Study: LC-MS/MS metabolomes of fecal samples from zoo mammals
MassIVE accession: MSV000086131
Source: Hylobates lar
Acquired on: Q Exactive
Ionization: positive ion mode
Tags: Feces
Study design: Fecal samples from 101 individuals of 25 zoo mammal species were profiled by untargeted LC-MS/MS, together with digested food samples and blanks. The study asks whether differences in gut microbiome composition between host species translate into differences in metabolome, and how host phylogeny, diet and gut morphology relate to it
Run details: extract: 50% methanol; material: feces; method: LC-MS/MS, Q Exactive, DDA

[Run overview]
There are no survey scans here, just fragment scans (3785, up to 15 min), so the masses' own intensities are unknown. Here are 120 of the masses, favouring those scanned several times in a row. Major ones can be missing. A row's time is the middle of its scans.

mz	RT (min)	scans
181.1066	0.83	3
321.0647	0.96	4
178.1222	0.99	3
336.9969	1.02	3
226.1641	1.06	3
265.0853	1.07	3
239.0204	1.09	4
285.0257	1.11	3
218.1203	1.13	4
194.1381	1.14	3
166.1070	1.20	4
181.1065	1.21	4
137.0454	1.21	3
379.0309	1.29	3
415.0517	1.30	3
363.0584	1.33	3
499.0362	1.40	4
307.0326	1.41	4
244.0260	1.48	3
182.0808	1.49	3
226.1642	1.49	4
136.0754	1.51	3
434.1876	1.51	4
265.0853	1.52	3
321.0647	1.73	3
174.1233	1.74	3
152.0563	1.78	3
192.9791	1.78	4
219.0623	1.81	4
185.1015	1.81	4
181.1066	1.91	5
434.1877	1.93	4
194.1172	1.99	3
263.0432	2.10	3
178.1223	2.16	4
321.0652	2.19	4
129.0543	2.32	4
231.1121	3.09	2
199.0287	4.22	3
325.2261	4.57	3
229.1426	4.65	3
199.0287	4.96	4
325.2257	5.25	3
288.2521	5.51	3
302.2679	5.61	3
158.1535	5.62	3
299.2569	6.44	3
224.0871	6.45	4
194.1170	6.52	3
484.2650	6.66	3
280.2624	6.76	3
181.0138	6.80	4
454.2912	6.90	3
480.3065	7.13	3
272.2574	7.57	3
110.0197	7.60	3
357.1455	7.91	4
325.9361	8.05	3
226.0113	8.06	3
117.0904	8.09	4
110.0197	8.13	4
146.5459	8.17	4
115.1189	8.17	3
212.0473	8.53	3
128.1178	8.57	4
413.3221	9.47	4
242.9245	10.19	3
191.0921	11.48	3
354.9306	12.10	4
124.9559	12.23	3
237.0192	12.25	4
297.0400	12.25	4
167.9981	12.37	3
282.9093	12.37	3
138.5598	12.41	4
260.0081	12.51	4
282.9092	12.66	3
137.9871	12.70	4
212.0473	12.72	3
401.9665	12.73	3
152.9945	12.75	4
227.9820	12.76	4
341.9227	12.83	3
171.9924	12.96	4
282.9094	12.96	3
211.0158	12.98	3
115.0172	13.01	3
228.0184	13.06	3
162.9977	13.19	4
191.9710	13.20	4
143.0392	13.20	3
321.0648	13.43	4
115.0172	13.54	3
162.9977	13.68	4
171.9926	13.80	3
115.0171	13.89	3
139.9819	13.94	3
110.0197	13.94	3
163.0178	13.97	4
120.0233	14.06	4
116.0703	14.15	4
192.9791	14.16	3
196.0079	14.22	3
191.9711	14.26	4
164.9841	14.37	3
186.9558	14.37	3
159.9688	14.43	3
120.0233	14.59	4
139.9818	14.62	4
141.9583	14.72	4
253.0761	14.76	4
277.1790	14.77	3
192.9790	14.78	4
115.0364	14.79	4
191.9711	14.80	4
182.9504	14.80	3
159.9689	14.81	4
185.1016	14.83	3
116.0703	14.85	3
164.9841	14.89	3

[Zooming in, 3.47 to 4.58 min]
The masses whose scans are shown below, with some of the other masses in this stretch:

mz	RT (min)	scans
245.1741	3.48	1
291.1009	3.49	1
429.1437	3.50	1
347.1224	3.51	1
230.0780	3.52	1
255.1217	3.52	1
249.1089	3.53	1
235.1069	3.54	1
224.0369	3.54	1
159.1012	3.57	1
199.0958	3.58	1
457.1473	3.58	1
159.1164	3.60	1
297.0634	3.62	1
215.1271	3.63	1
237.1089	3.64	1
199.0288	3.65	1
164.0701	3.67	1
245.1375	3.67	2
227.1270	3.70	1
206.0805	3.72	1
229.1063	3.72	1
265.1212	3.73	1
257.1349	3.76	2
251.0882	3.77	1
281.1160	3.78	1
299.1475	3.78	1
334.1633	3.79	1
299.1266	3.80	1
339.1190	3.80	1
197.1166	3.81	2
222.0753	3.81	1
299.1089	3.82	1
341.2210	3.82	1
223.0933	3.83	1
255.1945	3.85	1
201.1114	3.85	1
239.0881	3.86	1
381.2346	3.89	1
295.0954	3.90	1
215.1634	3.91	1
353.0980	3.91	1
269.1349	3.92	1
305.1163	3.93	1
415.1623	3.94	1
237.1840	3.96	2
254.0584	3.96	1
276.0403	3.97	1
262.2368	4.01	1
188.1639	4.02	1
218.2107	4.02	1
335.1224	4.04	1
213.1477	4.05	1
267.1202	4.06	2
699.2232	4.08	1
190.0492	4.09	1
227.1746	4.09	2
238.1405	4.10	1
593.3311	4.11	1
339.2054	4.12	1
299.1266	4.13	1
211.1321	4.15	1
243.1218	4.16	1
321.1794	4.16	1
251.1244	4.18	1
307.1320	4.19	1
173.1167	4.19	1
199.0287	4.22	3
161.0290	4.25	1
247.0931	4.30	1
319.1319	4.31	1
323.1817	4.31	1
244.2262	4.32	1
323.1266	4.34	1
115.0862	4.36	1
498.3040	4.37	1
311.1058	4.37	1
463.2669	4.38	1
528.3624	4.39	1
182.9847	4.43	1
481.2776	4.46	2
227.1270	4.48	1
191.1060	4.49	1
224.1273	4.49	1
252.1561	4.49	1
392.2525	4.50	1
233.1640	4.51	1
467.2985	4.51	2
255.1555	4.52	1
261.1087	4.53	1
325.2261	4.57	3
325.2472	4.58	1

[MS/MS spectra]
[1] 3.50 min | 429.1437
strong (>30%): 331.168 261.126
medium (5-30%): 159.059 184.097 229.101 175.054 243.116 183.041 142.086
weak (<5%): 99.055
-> Likely formula C15H29N2O8PS ([M+H]+, ion C15H30N2O8PS+). (p = 0.93). Class: Carboxylic acids and derivatives.
Peak formulas, by exact mass: 99.055 = C4H7N2O+; 142.086 = C7H12NO2+; 159.059 = C6H11N2OS+; 183.041 = C5H12O5P+; 184.097 = C9H14NO3+; 229.101 = C10H17N2O2S+; 243.116 = C11H19N2O2S+ (loss of C4H11O6P); 261.126 = C11H21N2O3S+ (loss of C4H9O5P); 331.168 = C15H27N2O4S+ (loss of H3PO4)
Structure candidates for C15H29N2O8PS [M+H]+, most likely first: butanoyl-4'-phosphopantetheine, CCCC(=O)SCCNC(=O)CCNC(=O)C(O)C(C)(C)COP(=O)(O)O: 48%; not listed: 52%

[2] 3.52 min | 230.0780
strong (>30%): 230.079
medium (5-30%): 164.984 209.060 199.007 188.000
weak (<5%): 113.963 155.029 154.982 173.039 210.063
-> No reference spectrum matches. Formula: undetermined.

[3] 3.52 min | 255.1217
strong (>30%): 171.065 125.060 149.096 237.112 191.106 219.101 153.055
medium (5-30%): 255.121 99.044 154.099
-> Likely formula C13H18O5 ([M+H]+, ion C13H19O5+). (p = 0.91).
Peak formulas, by exact mass: 99.044 = C5H7O2+ (loss of C8H12O3); 125.060 = C7H9O2+ (loss of C6H10O3); 149.096 = C10H13O+ (loss of C3H6O4); 153.055 = C8H9O3+ (loss of C5H10O2); 171.065 = C8H11O4+ (loss of C5H8O); 191.106 = C12H15O2+ (loss of CH2O2 + H2O); 219.101 = C13H15O3+ (loss of 2 H2O); 237.112 = C13H17O4+ (loss of H2O); 255.121 = C13H19O5+ (precursor)
Structure candidates for C13H18O5 [M+H]+, most likely first: CC(=O)C(CC(=O)O)C1=C(O)CC(C)(C)CC1=O: 9%; CC12CCC3CCCC4CC(=O)OC(O1)C34OO2: 4%; not listed: 87%

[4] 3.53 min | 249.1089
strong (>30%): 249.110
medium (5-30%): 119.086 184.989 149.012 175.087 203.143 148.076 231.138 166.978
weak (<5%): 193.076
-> Composition C12H18NaO4+; not identified further. Another ion of the same compound would help confirm this.

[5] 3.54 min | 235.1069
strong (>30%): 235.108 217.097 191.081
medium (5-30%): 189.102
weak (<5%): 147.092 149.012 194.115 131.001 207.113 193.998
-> Tentatively 4-(2-hydroxyethyl)-6,7-dimethyl-1H-quinoxaline-2,3-dione, Cc1cc2[nH]c(=O)c(=O)n(CCO)c2cc1C (C12H14N2O3, [M+H]+). (p = 0.55).
Peak formulas, by exact mass: 147.092 = C9H11N2+ (loss of C3H4O3); 189.102 = C11H13N2O+ (loss of CH2O2); 191.081 = C10H11N2O2+ (loss of C2H4O); 217.097 = C12H13N2O2+ (loss of H2O); 235.108 = C12H15N2O3+ (precursor)
Structure candidates for C12H14N2O3 [M+H]+, most likely first: 4-(2-hydroxyethyl)-6,7-dimethyl-1H-quinoxaline-2,3-dione, Cc1cc2[nH]c(=O)c(=O)n(CCO)c2cc1C: 55%; not listed: 45%

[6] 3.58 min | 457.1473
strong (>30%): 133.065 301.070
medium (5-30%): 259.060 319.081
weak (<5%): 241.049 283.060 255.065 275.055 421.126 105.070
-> Precursor ion composition C24H25O9+; no structure assigned.
Peak formulas, by exact mass: 133.065 = C9H9O+; 241.049 = C14H9O4+; 259.060 = C14H11O5+ (loss of C10H14O4); 283.060 = C16H11O5+ (loss of C8H14O4); 301.070 = C16H13O6+ (loss of C8H12O3); 319.081 = C16H15O7+ (loss of C8H10O2)

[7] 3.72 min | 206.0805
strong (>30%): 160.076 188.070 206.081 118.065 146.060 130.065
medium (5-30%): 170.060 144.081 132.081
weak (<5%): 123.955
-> [M+H]+, C11H11NO3, O=C(O)C(O)Cc1c[nH]c2ccccc12, Indolelactic acid [level 2]. (Organoheterocyclic compounds / Indoles and derivatives).
Peak formulas, by exact mass: 118.065 = C8H8N+ (*c1c[nH]c2ccccc12); 130.065 = C9H8N+ indolylmethyl (quinolinium); 132.081 = C9H10N+ (*Cc1c[nH]c2ccccc12); 144.081 = C10H10N+ (loss of CH2O3); 146.060 = C9H8NO+ (loss of C2H4O2); 160.076 = C10H10NO+ (loss of CH2O2); 170.060 = C11H8NO+ (loss of 2 H2O); 188.070 = C11H10NO2+ (loss of H2O); 206.081 = C11H12NO3+ (precursor)

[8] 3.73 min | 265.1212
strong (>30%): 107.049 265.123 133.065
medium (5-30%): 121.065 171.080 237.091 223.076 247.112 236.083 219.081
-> Composition C18H17O2+; not identified further. (p = 1.00).
Peak formulas, by exact mass: 107.049 = C7H7O+ (loss of C11H10O); 121.065 = C8H9O+ (loss of C10H8O); 133.065 = C9H9O+ (loss of C9H8O); 171.080 = C12H11O+ (loss of C6H6O); 219.081 = C16H11O+ (loss of C2H6O); 223.076 = C15H11O2+ (loss of C3H6); 237.091 = C16H13O2+ (loss of C2H4); 247.112 = C18H15O+ (loss of H2O); 265.123 = C18H17O2+ (precursor)
Structure candidates, most likely first: 5,6,11,12-tetrahydrochrysene-2,8-diol, Oc1ccc2c(c1)CCC1=C2CCc2cc(O)ccc21 as [M+H]+: 6%; 3'-methyl-2,2'-spirobi[1,3-dihydroindene]-1',5,5'-triol, CC1c2cc(O)ccc2C(O)C12Cc1ccc(O)cc1C2 as [M+H-H2O]+: 4%; not listed: 90%

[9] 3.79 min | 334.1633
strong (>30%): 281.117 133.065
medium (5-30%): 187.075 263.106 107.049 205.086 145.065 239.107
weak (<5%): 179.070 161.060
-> Composition C18H24NO5+; not identified further. (p = 1.00).
Peak formulas, by exact mass: 107.049 = C7H7O+; 133.065 = C9H9O+; 145.065 = C10H9O+ (loss of C8H15NO4); 187.075 = C12H11O2+ (loss of C6H13NO3); 205.086 = C12H13O3+ (loss of C6H11NO2); 239.107 = C16H15O2+; 263.106 = C18H15O2+; 281.117 = C18H17O3+ (loss of 2 H2O + NH3)

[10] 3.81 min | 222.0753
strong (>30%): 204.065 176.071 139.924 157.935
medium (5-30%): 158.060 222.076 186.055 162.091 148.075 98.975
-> Likely formula C11H11NO4 ([M+H]+, ion C11H12NO4+). (p = 0.82).
Peak formulas, by exact mass: 148.075 = C9H10NO+ (loss of C2H2O3); 158.060 = C10H8NO+ (loss of CH2O2 + H2O); 176.071 = C10H10NO2+ (loss of CH2O2); 186.055 = C11H8NO2+ (loss of 2 H2O); 204.065 = C11H10NO3+ (loss of H2O); 222.076 = C11H12NO4+ (precursor)

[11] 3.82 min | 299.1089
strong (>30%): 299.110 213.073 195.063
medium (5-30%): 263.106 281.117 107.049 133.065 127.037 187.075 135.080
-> Likely formula C12H20O7 ([M+Na]+, ion C12H20NaO7+). (p = 0.97).
Peak formulas, by exact mass: 107.049 = C7H7O+; 127.037 = C4H8NaO3+ (loss of C8H12O4); 133.065 = C9H9O+; 135.080 = C9H11O+; 195.063 = C8H12NaO4+ (loss of C4H8O3); 213.073 = C8H14NaO5+ (loss of C4H6O2); 299.110 = C12H20NaO7+ (precursor)
Structure candidates for C12H20O7 [M+Na]+, most likely first: 3R-[3R-(3R-Hydroxybutyryloxy)-butyryloxy)buteric acid, CC(O)CC(=O)OC(C)CC(=O)OC(C)CC(=O)O: 44%; 2-[3-(4-hydroxybutanoyloxy)butanoyloxy]butanoic acid, CCC(OC(=O)CC(C)OC(=O)CCCO)C(=O)O: 4%; not listed: 52%

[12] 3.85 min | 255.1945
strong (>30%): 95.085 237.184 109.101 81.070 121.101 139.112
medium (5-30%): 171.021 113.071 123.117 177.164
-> Composition C15H27O3+; not identified further. (p = 0.96).
Peak formulas, by exact mass: 81.070 = C6H9+ (loss of C9H18O3); 95.085 = C7H11+ (loss of C8H16O3); 109.101 = C8H13+ (loss of C7H14O3); 121.101 = C9H13+ (loss of C6H14O3); 123.117 = C9H15+ (loss of C6H12O3); 139.112 = C9H15O+ (loss of C6H12O2); 177.164 = C13H21+ (loss of C2H6O3); 237.184 = C15H25O2+ (loss of H2O)

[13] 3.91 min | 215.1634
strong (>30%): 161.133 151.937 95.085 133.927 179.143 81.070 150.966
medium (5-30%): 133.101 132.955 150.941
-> Ion formula probably C12H23O3+. (p = 0.74).
Peak formulas, by exact mass: 81.070 = C6H9+ (loss of C6H14O3); 95.085 = C7H11+ (loss of C5H12O3); 133.101 = C10H13+; 161.133 = C12H17+ (loss of 3 H2O); 179.143 = C12H19O+ (loss of 2 H2O)

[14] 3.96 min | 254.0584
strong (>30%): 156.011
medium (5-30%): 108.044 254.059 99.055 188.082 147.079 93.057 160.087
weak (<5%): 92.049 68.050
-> Likely formula C10H11N3O3S ([M+H]+, ion C10H12N3O3S+). (p = 1.00). Class: Benzene and substituted derivatives.
Peak formulas, by exact mass: 68.050 = C4H6N+ (loss of C6H6N2O3S); 92.049 = C6H6N+ (loss of C4H6N2O3S); 93.057 = C6H7N+•; 99.055 = C4H7N2O+ (loss of C6H5NO2S); 108.044 = C6H6NO+ (loss of C4H6N2O2S); 147.079 = C8H9N3+•; 156.011 = C6H6NO2S+ (loss of C4H6N2O); 160.087 = C9H10N3+ (loss of CH2O3S); 188.082 = C10H10N3O+ (loss of H2O2S); 254.059 = C10H12N3O3S+ (precursor)

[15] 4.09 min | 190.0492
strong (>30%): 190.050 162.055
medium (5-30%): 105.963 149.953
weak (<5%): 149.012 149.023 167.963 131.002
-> Likely formula C10H7NO3 ([M+H]+, ion C10H8NO3+). (p = 0.97).
Peak formulas, by exact mass: 149.023 = C8H5O3+ (loss of C2H3N); 162.055 = C9H8NO2+ (loss of CO); 190.050 = C10H8NO3+ (precursor)

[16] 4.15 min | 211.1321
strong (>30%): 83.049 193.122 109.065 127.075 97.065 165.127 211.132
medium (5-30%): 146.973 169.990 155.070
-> Composition C12H19O3+; not identified further. (p = 1.00).
Peak formulas, by exact mass: 83.049 = C5H7O+ (loss of C7H12O2); 97.065 = C6H9O+ (loss of C6H10O2); 109.065 = C7H9O+ (loss of C5H10O2); 127.075 = C7H11O2+ (loss of C5H8O); 155.070 = C8H11O3+ (loss of C4H8); 165.127 = C11H17O+ (loss of CH2O2); 193.122 = C12H17O2+ (loss of H2O); 211.132 = C12H19O3+ (precursor)

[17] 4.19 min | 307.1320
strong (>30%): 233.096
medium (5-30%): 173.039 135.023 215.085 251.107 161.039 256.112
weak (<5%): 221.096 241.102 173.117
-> Formula only (level 4): ion C20H19O3+; adduct uncertain.
Peak formulas, by exact mass: 215.085 = C17H11+ (loss of C3H8O3); 221.096 = C16H13O+ (loss of C4H6O2); 233.096 = C17H13O+ (loss of C3H6O2); 241.102 = C19H13+; 251.107 = C17H15O2+ (loss of C3H4O)

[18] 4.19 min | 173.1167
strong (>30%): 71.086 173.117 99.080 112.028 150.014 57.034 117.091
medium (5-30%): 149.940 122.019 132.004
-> Ion formula probably C9H17O3+. This spectrum alone may not be enough to confirm it. (p = 0.68).
Peak formulas, by exact mass: 57.034 = C3H5O+ (loss of C6H12O2); 71.086 = C5H11+ (loss of C4H6O3); 99.080 = C6H11O+ (loss of C3H6O2); 117.091 = C6H13O2+ (loss of C3H4O); 173.117 = C9H17O3+ (precursor)
Structure candidates, most likely first: [(2R)-2,3-dihydroxypropyl] hexanoate, CCCCCC(=O)OCC(O)CO as [M+H-H2O]+: 18%; oxiran-2-ylmethyl hexanoate, CCCCCC(=O)OCC1CO1 as [M+H]+: 5%; not listed: 77%

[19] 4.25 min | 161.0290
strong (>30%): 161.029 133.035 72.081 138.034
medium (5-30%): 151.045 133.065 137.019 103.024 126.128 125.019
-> Probably not a sample metabolite as such: magnesium adduct ion, MgC4H9O5+. (p = 0.55)

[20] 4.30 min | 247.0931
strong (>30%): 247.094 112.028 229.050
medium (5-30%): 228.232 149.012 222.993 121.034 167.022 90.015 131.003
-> Ion formula probably C12H16NaO4+.

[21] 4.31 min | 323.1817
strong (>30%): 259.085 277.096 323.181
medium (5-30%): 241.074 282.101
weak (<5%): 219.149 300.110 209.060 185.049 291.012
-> Ion formula probably C16H28NaO5+. Another ion of the same compound would help confirm this. Much of the strong signal is not assigned to this ion.

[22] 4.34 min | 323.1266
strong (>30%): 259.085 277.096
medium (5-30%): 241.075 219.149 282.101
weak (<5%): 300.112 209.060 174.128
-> Composition C20H19O4+; not identified further. This scan alone may not settle the call. Much of the strong signal is not assigned to this ion.

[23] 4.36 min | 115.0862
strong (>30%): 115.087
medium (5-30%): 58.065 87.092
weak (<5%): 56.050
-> Tentatively 1,3-Dimethyl-2-imidazolidinone, CN1CCN(C)C1=O (C5H10N2O, [M+H]+). (p = 0.68).
Peak formulas, by exact mass: 56.050 = C3H6N+ (loss of C2H5NO); 58.065 = C3H8N+ (loss of C2H3NO); 87.092 = C4H11N2+ (loss of CO); 115.087 = C5H11N2O+ (precursor)
Structure candidates for C5H10N2O [M+H]+, most likely first: 1,3-Dimethyl-2-imidazolidinone, CN1CCN(C)C1=O: 68%; 1-methylpiperazin-2-one, CN1CCNCC1=O: 7%; not listed: 25%

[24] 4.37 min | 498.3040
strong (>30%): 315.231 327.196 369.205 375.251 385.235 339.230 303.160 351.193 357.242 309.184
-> Likely formula C26H40O8 ([M+NH4]+, ion C26H44NO8+). (p = 0.85).
Peak formulas, by exact mass: 315.231 = C21H31O2+ (loss of C5H13NO6); 357.242 = C23H33O3+; 369.205 = C23H29O4+

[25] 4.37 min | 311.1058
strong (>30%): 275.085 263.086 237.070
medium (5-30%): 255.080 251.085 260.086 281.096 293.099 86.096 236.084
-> Formula only (level 4): ion C22H15O2+; adduct uncertain.
Peak formulas, by exact mass: 251.085 = C20H11+ (loss of C2H4O2); 255.080 = C19H11O+ (loss of C3H4O); 263.086 = C21H11+ (loss of CH4O2); 281.096 = C21H13O+ (loss of CH2O)

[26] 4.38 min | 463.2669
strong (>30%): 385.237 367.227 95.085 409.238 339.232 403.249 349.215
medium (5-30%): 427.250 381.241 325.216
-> Composition C26H39O7+; not identified further. (p = 0.96).
Peak formulas, by exact mass: 95.085 = C7H11+; 325.216 = C22H29O2+ (loss of C4H10O5); 339.232 = C23H31O2+ (loss of C3H8O5); 349.215 = C24H29O2+; 367.227 = C24H31O3+; 381.241 = C25H33O3+; 385.237 = C24H33O4+ (loss of C2H6O3); 409.238 = C26H33O4+ (loss of 3 H2O)

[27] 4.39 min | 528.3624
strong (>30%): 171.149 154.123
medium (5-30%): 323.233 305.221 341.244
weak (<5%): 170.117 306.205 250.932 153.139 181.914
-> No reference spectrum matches. Candidate ion formulas, none certain: C27H50N3O7+, score 0.26. Low-mass fragments fit 171.149 C9H19N2O+, 154.123 C9H16NO+.

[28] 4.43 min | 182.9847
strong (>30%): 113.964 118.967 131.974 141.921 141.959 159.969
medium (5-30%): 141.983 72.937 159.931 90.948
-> Reads as inorganic or metal-containing ion. (p = 0.80)

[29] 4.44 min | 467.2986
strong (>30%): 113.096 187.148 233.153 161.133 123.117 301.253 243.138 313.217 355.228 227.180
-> Composition C26H43O7+; not identified further. (p = 0.92).
Peak formulas, by exact mass: 113.096 = C7H13O+; 123.117 = C9H15+; 161.133 = C12H17+; 187.148 = C14H19+; 227.180 = C17H23+; 233.153 = C15H21O2+; 243.138 = C16H19O2+; 301.253 = C21H33O+ (loss of C5H10O6); 355.228 = C23H31O3+

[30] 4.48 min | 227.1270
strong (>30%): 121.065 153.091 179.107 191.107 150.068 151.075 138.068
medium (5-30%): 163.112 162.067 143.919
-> [M+H]+ of C12H18O4; a weak lead is 3-(4-ethyl-2-methoxyphenoxy)propane-1,2-diol, CCc1ccc(OCC(O)CO)c(OC)c1 or something close to it. (p = 0.51). Class: Phenol ethers.
Peak formulas, by exact mass: 121.065 = C8H9O+ (loss of C4H10O3); 138.068 = C8H10O2+•; 150.068 = C9H10O2+•; 151.075 = C9H11O2+ (loss of C3H8O2); 153.091 = C9H13O2+ (loss of C3H6O2); 162.067 = C10H10O2+•; 163.112 = C11H15O+ (loss of CH2O2 + H2O); 179.107 = C11H15O2+ (loss of CH4O2); 191.107 = C12H15O2+ (loss of 2 H2O)
Structure candidates for C12H18O4 [M+H]+, most likely first: 3-(4-ethyl-2-methoxyphenoxy)propane-1,2-diol, CCc1ccc(OCC(O)CO)c(OC)c1: 40%; not listed: 60%

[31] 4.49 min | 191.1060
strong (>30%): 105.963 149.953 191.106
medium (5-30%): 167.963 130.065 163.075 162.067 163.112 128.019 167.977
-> Ion formula probably C12H15O2+. Possibly formed in the source. Much of the strong signal is not assigned to this ion.

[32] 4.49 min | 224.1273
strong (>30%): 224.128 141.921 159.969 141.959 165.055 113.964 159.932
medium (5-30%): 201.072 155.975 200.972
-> Composition C12H18NO3+; not identified further. This scan alone may not settle the call. Much of the strong signal is not assigned to this ion.

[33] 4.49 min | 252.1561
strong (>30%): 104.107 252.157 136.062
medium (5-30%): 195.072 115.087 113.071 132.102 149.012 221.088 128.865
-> Composition C12H23NNaO3+; not identified further. Another ion of the same compound would help confirm this. (p = 0.98).
Peak formulas, by exact mass: 104.107 = C5H14NO+ (loss of C7H9NaO2); 132.102 = C6H14NO2+ (loss of C6H9NaO); 252.157 = C12H23NNaO3+ (precursor)

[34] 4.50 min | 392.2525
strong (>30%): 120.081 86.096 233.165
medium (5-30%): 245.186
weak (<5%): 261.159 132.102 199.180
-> [M+H]+ of C21H33N3O4; a weak lead is Phe-Leu-Ile, CCC(C)C(NC(=O)C(CC(C)C)NC(=O)C(N)Cc1ccccc1)C(=O)O or something close to it. (p = 0.52). Class: Polypeptides.
Peak formulas, by exact mass: 86.096 = C5H12N+; 120.081 = C8H10N+; 233.165 = C14H21N2O+ (loss of C7H13NO3); 245.186 = C12H25N2O3+ (loss of C9H9NO)

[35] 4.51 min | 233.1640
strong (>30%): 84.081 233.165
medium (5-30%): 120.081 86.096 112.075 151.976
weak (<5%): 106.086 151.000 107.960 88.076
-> Likely formula C14H20N2O ([M+H]+, ion C14H21N2O+). (p = 0.91).
Peak formulas, by exact mass: 84.081 = C5H10N+ (loss of C9H11NO); 86.096 = C5H12N+ (loss of C9H9NO); 112.075 = C6H10NO+ (loss of C8H11N); 120.081 = C8H10N+ (loss of C6H11NO); 233.165 = C14H21N2O+ (precursor)
Structure candidates for C14H20N2O [M+H]+, most likely first: Cc1cccc(C)c1NC(=O)CN(C)C1CC1 (in silico): 10%; not listed: 90%

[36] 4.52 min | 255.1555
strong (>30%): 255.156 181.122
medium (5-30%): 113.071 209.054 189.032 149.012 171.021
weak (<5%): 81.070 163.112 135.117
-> Likely formula C12H24O4 ([M+Na]+, ion C12H24NaO4+). Another ion of the same compound would help confirm this. (p = 0.88).
Peak formulas, by exact mass: 81.070 = C6H9+; 135.117 = C10H15+; 163.112 = C11H15O+; 181.122 = C11H17O2+; 255.156 = C12H24NaO4+ (precursor)

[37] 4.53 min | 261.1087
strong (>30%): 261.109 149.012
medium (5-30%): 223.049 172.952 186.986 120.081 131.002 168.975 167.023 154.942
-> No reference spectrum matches. Formula: undetermined.

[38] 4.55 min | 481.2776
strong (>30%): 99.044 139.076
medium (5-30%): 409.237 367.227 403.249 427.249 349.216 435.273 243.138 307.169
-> Ion formula probably C26H41O8+. (p = 0.78).
Peak formulas, by exact mass: 99.044 = C5H7O2+; 139.076 = C8H11O2+; 243.138 = C16H19O2+; 349.216 = C24H29O2+; 367.227 = C24H31O3+; 403.249 = C24H35O5+ (loss of C2H6O3); 409.237 = C26H33O4+; 427.249 = C26H35O5+ (loss of 3 H2O); 435.273 = C25H39O6+ (loss of CH2O2)

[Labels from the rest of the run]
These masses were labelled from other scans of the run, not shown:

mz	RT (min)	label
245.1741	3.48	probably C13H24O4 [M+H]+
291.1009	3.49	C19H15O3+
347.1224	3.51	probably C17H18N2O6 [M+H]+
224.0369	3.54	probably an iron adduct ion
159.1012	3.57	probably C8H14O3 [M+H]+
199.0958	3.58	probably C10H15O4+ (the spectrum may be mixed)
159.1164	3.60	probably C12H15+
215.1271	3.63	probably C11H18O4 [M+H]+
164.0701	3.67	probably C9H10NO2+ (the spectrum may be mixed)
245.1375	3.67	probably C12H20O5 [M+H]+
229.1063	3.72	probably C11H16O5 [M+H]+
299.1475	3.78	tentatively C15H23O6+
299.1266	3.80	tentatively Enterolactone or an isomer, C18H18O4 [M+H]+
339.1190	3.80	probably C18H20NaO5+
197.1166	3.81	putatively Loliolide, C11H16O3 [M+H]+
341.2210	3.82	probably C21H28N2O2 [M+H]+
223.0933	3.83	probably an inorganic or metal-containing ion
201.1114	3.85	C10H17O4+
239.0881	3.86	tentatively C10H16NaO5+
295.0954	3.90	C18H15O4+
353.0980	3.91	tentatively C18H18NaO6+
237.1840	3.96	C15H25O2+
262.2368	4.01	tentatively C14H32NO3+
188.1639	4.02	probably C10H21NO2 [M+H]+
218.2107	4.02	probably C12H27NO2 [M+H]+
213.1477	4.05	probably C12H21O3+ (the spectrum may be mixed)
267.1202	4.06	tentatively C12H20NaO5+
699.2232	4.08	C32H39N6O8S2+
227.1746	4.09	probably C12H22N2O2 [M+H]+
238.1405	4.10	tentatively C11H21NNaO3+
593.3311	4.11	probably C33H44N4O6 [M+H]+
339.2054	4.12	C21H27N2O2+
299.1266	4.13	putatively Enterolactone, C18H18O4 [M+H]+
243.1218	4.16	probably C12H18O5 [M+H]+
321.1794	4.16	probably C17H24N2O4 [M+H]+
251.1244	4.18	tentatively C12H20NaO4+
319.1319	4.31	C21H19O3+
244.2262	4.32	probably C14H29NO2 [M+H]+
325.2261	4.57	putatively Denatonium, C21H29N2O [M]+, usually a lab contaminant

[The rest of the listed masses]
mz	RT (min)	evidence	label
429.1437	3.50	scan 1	probably C15H29N2O8PS [M+H]+
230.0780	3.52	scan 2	no label
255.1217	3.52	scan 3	probably C13H18O5 [M+H]+
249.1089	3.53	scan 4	probably C12H18NaO4+
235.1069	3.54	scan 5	tentatively 4-(2-hydroxyethyl)-6,7-dimethyl-1H-quinoxaline-2,3-dione, C12H14N2O3 [M+H]+
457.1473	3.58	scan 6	C24H25O9+
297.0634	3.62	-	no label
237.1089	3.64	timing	probably [M+Na]+ of the molecule that gives 215.1271 (C11H18O4)
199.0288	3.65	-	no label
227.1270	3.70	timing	probably [M+H-H2O]+ of the molecule that gives 245.1375 (C12H20O5)
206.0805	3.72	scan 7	putatively Indolelactic acid, C11H11NO3 [M+H]+
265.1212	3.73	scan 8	C18H17O2+
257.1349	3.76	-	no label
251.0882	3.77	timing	probably [M+Na]+ of the molecule that gives 229.1063 (C11H16O5)
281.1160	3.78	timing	probably [M+H-H2O]+ of the molecule that gives 299.1266 (tentatively Enterolactone or an isomer)
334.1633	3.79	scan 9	C18H24NO5+
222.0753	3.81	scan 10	probably C11H11NO4 [M+H]+
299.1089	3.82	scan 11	probably C12H20O7 [M+Na]+
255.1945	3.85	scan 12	C15H27O3+
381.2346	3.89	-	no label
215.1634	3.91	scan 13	tentatively C12H23O3+
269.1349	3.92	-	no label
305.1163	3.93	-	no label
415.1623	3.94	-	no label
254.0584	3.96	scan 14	probably C10H11N3O3S [M+H]+
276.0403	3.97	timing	probably [M+Na]+ of the molecule that gives 254.0584 (C10H11N3O3S)
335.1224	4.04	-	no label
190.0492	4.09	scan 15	probably C10H7NO3 [M+H]+
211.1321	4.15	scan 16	C12H19O3+
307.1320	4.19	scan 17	C20H19O3+
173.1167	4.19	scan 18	tentatively C9H17O3+
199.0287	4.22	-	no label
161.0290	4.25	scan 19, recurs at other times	probably a magnesium adduct ion (perhaps background, or a peak's tail)
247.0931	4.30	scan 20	tentatively C12H16NaO4+
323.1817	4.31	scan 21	tentatively C16H28NaO5+ (the spectrum may be mixed)
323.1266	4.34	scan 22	probably C20H19O4+ (the spectrum may be mixed)
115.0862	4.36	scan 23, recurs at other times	tentatively 1,3-Dimethyl-2-imidazolidinone, C5H10N2O [M+H]+ (perhaps background, or a peak's tail)
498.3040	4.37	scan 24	probably C26H40O8 [M+NH4]+
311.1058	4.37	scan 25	C22H15O2+
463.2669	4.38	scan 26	C26H39O7+
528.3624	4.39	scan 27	no label
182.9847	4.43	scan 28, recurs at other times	probably an inorganic or metal-containing ion (perhaps background, or a peak's tail)
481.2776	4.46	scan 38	tentatively C26H41O8+
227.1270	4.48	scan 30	tentatively 3-(4-ethyl-2-methoxyphenoxy)propane-1,2-diol or an isomer, C12H18O4 [M+H]+
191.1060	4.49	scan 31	tentatively C12H15O2+ (the spectrum may be mixed)
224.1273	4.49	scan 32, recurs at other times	probably C12H18NO3+ (the spectrum may be mixed) (perhaps background, or a peak's tail)
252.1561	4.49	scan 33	probably C12H23NNaO3+
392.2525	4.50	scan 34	tentatively Phe-Leu-Ile or an isomer, C21H33N3O4 [M+H]+
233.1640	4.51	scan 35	probably C14H20N2O [M+H]+
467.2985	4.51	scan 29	C26H43O7+
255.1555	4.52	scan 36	probably C12H24O4 [M+Na]+
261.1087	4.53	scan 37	no label
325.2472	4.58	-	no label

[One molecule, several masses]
- At 3.63 min, 2 masses probably come from one molecule, C11H18O4: 215.1271 [M+H]+ and 237.1089 [M+Na]+.
- At 3.67 min, 2 masses probably come from one molecule, C12H20O5: 245.1375 [M+H]+ and 227.1270 [M+H-H2O]+.
- At 3.72 min, 2 masses probably come from one molecule, C11H16O5: 229.1063 [M+H]+ and 251.0882 [M+Na]+.
- At 3.80 min, 2 masses probably come from one molecule, tentatively Enterolactone or an isomer (C18H18O4): 299.1266 [M+H]+ and 281.1160 [M+H-H2O]+.
- At 3.96 min, 2 masses probably come from one molecule, C10H11N3O3S: 254.0584 [M+H]+ and 276.0403 [M+Na]+.